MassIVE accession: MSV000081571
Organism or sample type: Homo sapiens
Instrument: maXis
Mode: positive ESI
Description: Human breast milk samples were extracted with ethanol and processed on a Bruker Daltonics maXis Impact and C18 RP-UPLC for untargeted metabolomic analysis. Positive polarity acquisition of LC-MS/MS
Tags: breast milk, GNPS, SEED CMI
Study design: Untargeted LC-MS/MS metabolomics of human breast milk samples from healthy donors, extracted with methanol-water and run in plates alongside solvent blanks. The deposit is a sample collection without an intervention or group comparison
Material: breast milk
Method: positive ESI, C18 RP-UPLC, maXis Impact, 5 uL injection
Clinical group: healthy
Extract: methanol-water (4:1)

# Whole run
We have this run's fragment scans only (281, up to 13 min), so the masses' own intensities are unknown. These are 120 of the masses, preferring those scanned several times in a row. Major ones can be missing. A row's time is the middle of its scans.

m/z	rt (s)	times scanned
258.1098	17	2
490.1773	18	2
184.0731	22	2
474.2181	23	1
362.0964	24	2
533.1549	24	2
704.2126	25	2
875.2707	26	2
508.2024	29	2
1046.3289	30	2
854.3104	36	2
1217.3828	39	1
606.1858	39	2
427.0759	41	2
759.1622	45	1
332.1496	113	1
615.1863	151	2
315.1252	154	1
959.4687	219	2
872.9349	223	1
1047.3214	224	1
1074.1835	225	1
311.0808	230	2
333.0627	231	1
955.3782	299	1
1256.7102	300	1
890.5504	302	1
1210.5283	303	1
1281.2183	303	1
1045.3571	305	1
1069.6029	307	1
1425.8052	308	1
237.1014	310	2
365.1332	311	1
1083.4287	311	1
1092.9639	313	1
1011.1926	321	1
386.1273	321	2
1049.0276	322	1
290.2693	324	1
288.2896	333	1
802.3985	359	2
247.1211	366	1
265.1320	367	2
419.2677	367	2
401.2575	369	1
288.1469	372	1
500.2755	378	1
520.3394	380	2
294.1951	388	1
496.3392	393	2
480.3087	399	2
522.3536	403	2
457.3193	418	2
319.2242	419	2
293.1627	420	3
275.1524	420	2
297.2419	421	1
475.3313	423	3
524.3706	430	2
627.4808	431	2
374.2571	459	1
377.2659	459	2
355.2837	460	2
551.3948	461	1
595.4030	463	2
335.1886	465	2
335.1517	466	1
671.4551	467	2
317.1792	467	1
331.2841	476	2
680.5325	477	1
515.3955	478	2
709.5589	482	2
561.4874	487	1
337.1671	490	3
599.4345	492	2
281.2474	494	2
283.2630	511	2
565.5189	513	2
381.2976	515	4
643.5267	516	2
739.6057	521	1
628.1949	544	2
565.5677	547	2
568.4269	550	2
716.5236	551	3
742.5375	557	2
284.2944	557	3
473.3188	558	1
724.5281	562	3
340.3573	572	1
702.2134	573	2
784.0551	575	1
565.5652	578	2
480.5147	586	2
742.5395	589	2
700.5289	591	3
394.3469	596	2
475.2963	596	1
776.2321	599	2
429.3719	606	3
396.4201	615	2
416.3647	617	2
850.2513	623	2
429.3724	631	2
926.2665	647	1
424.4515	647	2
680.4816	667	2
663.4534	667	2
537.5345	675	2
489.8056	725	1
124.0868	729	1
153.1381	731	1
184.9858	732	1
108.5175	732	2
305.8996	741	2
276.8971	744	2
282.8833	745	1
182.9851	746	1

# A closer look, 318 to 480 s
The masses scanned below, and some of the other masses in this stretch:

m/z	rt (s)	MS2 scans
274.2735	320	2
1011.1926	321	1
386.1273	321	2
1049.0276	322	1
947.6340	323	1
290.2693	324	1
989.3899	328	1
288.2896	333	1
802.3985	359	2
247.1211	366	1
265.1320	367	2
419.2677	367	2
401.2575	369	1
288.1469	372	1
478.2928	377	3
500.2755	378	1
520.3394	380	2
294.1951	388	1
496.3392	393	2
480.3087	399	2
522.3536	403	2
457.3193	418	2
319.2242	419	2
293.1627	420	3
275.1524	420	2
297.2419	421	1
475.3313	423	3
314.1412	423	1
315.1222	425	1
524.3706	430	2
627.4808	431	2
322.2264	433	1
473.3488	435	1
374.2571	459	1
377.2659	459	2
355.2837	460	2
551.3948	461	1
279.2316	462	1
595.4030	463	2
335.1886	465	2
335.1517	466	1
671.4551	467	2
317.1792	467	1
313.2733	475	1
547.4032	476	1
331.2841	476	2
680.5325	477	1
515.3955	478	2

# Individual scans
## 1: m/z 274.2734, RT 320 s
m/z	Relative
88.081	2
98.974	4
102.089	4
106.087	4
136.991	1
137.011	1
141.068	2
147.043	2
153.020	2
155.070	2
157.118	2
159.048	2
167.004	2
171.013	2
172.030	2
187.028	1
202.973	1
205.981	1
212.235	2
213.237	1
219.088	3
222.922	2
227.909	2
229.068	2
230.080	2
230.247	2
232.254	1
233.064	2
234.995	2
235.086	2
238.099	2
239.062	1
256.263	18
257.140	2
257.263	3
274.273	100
Tentative composition C16H36NO2+.

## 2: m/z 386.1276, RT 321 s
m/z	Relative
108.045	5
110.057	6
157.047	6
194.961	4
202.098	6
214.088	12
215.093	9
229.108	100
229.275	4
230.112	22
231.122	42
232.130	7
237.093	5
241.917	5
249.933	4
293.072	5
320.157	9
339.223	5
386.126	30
Ion C18H20N5O3S+, likely [M+H]+ of C18H19N5O3S; structure open.
Assigned peaks:
m/z 386.126 C18H20N5O3S+ (precursor)
m/z 229.108 C12H13N4O+
m/z 215.093 C11H11N4O+
m/z 202.098 C11H12N3O+
m/z 108.045 C6H6NO+
Chance of each structure for C18H19N5O3S [M+H]+:
0.23 COc1ccc(C)c(Nc2nccnc2NS(=O)(=O)c2cccc(N)c2)c1
0.04 Nc1ccc(S(=O)(=O)Nc2nc3ccccc3nc2N2CCOCC2)cc1
0.73 none of these

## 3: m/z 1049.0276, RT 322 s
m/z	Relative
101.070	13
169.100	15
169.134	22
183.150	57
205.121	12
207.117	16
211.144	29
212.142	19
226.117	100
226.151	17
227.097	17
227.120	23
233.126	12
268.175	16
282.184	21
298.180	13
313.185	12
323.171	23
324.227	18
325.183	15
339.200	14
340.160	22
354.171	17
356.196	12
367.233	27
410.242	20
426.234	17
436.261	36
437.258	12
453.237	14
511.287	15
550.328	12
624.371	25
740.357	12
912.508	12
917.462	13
Small ions: 169.134 C9H17N2O+, 169.100 C13H13+, 101.070 C4H9N2O+. No confident formula. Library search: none.

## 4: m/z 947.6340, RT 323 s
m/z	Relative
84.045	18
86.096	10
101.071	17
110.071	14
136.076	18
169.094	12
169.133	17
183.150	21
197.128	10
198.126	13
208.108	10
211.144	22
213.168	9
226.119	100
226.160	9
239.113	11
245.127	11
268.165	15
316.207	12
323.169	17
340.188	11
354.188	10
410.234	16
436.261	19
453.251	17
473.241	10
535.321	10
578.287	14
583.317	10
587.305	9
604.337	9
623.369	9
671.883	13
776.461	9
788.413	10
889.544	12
Small ions: 136.076 C8H10NO+, 110.071 C5H8N3+, 101.071 C4H9N2O+, 86.096 C5H12N+, 84.045 C4H6NO+. Commonly read as 136.076 (tyrosine immonium), 84.045 (glutamate or glutamine fragment), though other structures fit. No confident formula. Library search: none.

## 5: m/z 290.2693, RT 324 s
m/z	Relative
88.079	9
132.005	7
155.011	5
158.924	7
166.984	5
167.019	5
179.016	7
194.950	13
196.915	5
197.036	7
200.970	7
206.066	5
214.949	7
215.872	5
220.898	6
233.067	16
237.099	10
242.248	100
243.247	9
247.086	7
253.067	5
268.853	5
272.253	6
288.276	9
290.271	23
Tentative composition C16H36NO3+.
Assigned peaks:
m/z 290.271 C16H36NO3+ (precursor)
m/z 242.248 C15H32NO+ loss of CH4O2

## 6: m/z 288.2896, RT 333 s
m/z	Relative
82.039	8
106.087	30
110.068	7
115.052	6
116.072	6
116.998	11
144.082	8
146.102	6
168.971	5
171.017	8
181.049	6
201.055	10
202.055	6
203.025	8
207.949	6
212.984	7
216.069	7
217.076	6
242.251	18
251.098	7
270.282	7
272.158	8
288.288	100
Composition C17H38NO2+; not identified further.

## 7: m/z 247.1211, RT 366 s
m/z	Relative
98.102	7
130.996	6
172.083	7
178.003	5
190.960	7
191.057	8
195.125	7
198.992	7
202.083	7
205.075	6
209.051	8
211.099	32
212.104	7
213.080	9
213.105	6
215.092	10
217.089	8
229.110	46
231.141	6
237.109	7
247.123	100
Mass differences fit H2O to 229.110, 2 H2O to 211.099, C3H6 to 205.075, C4H8 to 191.057. No confident formula. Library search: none.

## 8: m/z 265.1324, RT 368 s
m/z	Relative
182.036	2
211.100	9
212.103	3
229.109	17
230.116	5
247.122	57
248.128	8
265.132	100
Tentative composition C17H17N2O+. This scan alone may not settle the call.
Assigned peaks:
m/z 265.132 C17H17N2O+ (precursor)
m/z 247.122 C17H15N2+ loss of H2O
m/z 211.100 C14H13NO+•

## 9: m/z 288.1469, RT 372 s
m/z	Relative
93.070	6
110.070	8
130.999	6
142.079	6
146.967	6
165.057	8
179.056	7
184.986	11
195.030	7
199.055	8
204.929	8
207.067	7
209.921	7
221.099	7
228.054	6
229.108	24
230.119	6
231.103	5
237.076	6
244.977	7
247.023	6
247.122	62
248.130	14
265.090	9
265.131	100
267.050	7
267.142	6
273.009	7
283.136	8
Small ions: 110.070 C5H8N3+, 93.070 C7H9+. No confident formula. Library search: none.

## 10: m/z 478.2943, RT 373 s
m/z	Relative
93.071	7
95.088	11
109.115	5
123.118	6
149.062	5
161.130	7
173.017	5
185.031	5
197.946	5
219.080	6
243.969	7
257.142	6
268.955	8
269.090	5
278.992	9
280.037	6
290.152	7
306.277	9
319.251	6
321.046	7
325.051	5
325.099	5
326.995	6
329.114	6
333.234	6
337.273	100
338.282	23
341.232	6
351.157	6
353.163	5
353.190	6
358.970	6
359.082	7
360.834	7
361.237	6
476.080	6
LPE 18:2, C23H44NO7P, [M+H]+; lysophosphatidylethanolamine by its class-specific fragments. The chain is known only by its carbons and double bonds.
Assigned peaks:
m/z 361.237 C22H33O4+
m/z 351.157 C15H28O7P+
m/z 338.282 C17H41NO3P+
m/z 337.273 C21H37O3+
m/z 306.277 C20H36NO+
m/z 290.152 C13H25NO4P+
m/z 219.080 C16H11O+
m/z 93.071 C7H9+

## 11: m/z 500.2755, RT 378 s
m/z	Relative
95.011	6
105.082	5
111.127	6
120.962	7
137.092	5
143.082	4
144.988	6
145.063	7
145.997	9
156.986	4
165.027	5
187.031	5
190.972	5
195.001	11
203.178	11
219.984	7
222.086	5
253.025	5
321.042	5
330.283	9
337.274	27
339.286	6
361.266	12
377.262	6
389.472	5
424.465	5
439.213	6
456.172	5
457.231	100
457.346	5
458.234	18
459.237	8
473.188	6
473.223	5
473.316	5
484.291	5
Appears at about the same time as scan 10, and together they fit one molecule, C23H44NO7P, as [M+H]+ there and [M+Na]+ here. Likely the lipid LPE 18:2 (C23H44NO7P, [M+Na]+).
Assigned peaks:
m/z 457.231 C21H39NaO7P+ loss of C2H5N
m/z 339.286 C19H40NaO3+
m/z 337.274 C21H37O3+
m/z 222.086 C6H18NNaO4P+
m/z 190.972 C3H5NaO6P+
m/z 145.997 C2H6NNaO3P+
m/z 145.063 C8H10NaO+
m/z 95.011 C3H4NaO2+

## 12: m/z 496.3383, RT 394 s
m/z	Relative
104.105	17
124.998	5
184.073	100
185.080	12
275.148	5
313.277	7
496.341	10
Composition C24H51NO7P+; not identified further. Class: Glycerophospholipids. This scan alone may not settle the call.
Assigned peaks:
m/z 496.341 C24H51NO7P+ (precursor)
m/z 184.073 C5H15NO4P+

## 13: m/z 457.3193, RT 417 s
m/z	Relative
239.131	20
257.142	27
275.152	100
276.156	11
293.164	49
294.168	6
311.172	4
Formula candidates: C24H46N2O4P+ 0.41. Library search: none.

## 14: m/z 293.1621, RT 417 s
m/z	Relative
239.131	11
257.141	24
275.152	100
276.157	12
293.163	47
Mass differences fit H2O to 275.152, 2 H2O to 257.141, 3 H2O to 239.131. No confident formula. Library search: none.

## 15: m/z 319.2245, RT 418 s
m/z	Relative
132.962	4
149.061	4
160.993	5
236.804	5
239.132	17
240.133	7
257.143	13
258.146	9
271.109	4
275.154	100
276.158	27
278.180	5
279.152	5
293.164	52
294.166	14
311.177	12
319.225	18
Composition C18H32NaO3+; not identified further. This ion alone may not settle the call. Some main peaks are unassigned, so the spectrum may be mixed.

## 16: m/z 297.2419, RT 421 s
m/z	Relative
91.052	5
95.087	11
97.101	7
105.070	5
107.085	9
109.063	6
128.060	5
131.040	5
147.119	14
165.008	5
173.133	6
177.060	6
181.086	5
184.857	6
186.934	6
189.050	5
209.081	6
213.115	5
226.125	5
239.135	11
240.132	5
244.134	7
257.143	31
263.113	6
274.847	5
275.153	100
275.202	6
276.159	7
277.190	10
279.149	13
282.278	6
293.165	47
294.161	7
Tentative composition C18H33O3+. This scan alone may not settle the call. Some main peaks are unassigned, so the spectrum may be mixed.

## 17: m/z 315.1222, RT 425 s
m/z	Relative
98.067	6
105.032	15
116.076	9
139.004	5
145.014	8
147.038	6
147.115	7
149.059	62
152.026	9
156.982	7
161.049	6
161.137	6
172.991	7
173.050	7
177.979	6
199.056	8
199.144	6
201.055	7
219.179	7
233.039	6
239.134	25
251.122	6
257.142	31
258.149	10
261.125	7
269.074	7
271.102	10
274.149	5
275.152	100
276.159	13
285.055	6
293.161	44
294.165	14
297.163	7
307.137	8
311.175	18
Tentative composition C18H19O5+. This scan alone may not settle the call. Some main peaks are unassigned, so the spectrum may be mixed.

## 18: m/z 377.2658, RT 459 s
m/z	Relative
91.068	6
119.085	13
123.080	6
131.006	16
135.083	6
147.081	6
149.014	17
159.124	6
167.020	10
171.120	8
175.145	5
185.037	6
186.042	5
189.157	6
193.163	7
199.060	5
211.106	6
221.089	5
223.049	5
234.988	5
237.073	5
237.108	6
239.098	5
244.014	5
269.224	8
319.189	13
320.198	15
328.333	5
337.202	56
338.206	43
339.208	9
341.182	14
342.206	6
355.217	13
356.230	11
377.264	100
Tentative composition C21H38NaO4+. This ion alone may not settle the call. Some main peaks are unassigned, so the spectrum may be mixed.

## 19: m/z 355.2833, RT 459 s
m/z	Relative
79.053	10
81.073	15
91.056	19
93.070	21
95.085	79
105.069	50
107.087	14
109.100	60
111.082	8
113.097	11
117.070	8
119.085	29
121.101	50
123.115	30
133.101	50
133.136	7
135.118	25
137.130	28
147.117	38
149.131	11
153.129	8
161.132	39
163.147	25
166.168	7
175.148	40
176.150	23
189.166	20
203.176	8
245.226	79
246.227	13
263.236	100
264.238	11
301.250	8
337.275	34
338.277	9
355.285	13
Ion C21H39O4+, likely [M+H]+ of C21H38O4; structure open.
Assigned peaks:
m/z 355.285 C21H39O4+ (precursor)
m/z 337.275 C21H37O3+ loss of H2O
m/z 263.236 C18H31O+ loss of C3H8O3
m/z 245.226 C18H29+
m/z 175.148 C13H19+
m/z 163.147 C12H19+
m/z 161.132 C12H17+
m/z 149.131 C11H17+
m/z 147.117 C11H15+
m/z 133.101 C10H13+
m/z 121.101 C9H13+
m/z 119.085 C9H11+
m/z 117.070 C9H9+
m/z 113.097 C7H13O+
m/z 105.069 C8H9+
m/z 95.085 C7H11+
m/z 93.070 C7H9+
m/z 79.053 C6H7+

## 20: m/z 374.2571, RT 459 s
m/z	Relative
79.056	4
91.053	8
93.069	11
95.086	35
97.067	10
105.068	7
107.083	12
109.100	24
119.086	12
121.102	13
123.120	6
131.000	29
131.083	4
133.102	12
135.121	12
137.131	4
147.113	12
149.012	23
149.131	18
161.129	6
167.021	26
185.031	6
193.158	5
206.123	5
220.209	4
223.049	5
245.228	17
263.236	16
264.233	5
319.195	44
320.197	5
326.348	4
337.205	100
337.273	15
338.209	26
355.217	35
Small ions: 133.102 C10H13+, 93.069 C7H9+, 91.053 C7H7+. No confident formula. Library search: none.

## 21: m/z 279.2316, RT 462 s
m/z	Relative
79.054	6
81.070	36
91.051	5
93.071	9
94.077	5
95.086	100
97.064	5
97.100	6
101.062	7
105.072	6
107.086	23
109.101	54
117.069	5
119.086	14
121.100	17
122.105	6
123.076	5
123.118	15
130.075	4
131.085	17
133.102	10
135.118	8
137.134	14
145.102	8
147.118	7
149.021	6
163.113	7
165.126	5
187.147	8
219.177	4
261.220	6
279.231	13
Likely the lipid FA 18:3 (C18H30O2, [M+H]+).
Assigned peaks:
m/z 279.231 C18H31O2+ (precursor)
m/z 261.220 C18H29O+ loss of H2O
m/z 147.118 C11H15+
m/z 133.102 C10H13+
m/z 131.085 C10H11+
m/z 121.100 C9H13+
m/z 119.086 C9H11+
m/z 117.069 C9H9+
m/z 109.101 C8H13+
m/z 107.086 C8H11+
m/z 97.064 C6H9O+
m/z 95.086 C7H11+
m/z 81.070 C6H9+
m/z 79.054 C6H7+

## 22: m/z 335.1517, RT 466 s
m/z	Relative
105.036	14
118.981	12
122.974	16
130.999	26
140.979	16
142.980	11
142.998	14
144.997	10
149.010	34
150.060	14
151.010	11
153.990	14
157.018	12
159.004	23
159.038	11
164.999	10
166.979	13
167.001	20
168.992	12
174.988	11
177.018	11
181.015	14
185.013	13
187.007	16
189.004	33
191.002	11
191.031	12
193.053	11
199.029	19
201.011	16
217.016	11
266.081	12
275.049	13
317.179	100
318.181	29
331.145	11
No confident formula. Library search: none.

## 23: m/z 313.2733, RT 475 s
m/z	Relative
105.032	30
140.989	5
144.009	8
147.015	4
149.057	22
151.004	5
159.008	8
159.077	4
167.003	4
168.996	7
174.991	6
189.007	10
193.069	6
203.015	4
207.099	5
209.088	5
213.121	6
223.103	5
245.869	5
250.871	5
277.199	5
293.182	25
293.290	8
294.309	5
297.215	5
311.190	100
Composition C19H37O3+; not identified further. This ion alone may not settle the call. Some main peaks are unassigned, so the spectrum may be mixed.

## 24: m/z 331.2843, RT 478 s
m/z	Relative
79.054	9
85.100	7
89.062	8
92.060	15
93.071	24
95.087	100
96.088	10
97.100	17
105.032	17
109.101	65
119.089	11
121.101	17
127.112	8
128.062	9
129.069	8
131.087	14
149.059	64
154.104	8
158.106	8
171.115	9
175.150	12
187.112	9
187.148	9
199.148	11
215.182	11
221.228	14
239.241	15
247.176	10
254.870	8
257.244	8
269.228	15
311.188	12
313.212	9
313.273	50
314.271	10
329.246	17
Composition C19H39O4+; not identified further.

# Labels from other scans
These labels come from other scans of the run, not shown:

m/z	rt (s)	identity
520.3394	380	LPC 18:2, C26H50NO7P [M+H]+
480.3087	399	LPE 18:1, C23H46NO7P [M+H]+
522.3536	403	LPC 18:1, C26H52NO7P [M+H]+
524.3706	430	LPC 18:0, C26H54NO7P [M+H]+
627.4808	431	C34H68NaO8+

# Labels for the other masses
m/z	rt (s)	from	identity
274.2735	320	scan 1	tentatively C16H36NO2+
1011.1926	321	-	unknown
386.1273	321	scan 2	probably C18H19N5O3S [M+H]+
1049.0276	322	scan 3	unknown
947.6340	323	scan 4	unknown
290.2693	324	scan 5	tentatively C16H36NO3+
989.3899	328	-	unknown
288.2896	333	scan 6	probably C17H38NO2+
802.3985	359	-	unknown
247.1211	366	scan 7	unknown
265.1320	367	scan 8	tentatively C17H17N2O+
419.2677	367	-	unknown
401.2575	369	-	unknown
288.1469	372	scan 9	unknown
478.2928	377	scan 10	LPE 18:2, C23H44NO7P [M+H]+
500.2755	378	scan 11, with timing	probably [M+Na]+ of the molecule that gives 478.2928 (LPE 18:2)
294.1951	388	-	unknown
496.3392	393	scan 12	probably C24H51NO7P+
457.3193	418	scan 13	unknown
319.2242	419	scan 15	probably C18H32NaO3+ (the spectrum may be mixed)
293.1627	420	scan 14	unknown
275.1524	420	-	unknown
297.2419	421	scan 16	tentatively C18H33O3+ (the spectrum may be mixed)
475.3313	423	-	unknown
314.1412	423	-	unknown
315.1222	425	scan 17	tentatively C18H19O5+ (the spectrum may be mixed)
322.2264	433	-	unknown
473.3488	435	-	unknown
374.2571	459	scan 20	unknown
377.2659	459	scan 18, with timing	probably [M+Na]+ of the molecule that gives 355.2837 (C21H38O4)
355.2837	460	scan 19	probably C21H38O4 [M+H]+
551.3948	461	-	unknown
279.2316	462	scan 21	likely FA 18:3, C18H30O2 [M+H]+
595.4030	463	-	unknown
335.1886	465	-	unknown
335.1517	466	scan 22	unknown
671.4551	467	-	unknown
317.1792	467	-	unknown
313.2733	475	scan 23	probably C19H37O3+ (the spectrum may be mixed)
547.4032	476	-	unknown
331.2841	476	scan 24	probably C19H39O4+
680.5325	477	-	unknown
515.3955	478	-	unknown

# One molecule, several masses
- At 377 s, 2 masses probably come from one molecule, LPE 18:2 (C23H44NO7P): 478.2928 [M+H]+ and 500.2755 [M+Na]+.
- At 460 s, 2 masses probably come from one molecule, C21H38O4: 355.2837 [M+H]+ and 377.2659 [M+Na]+.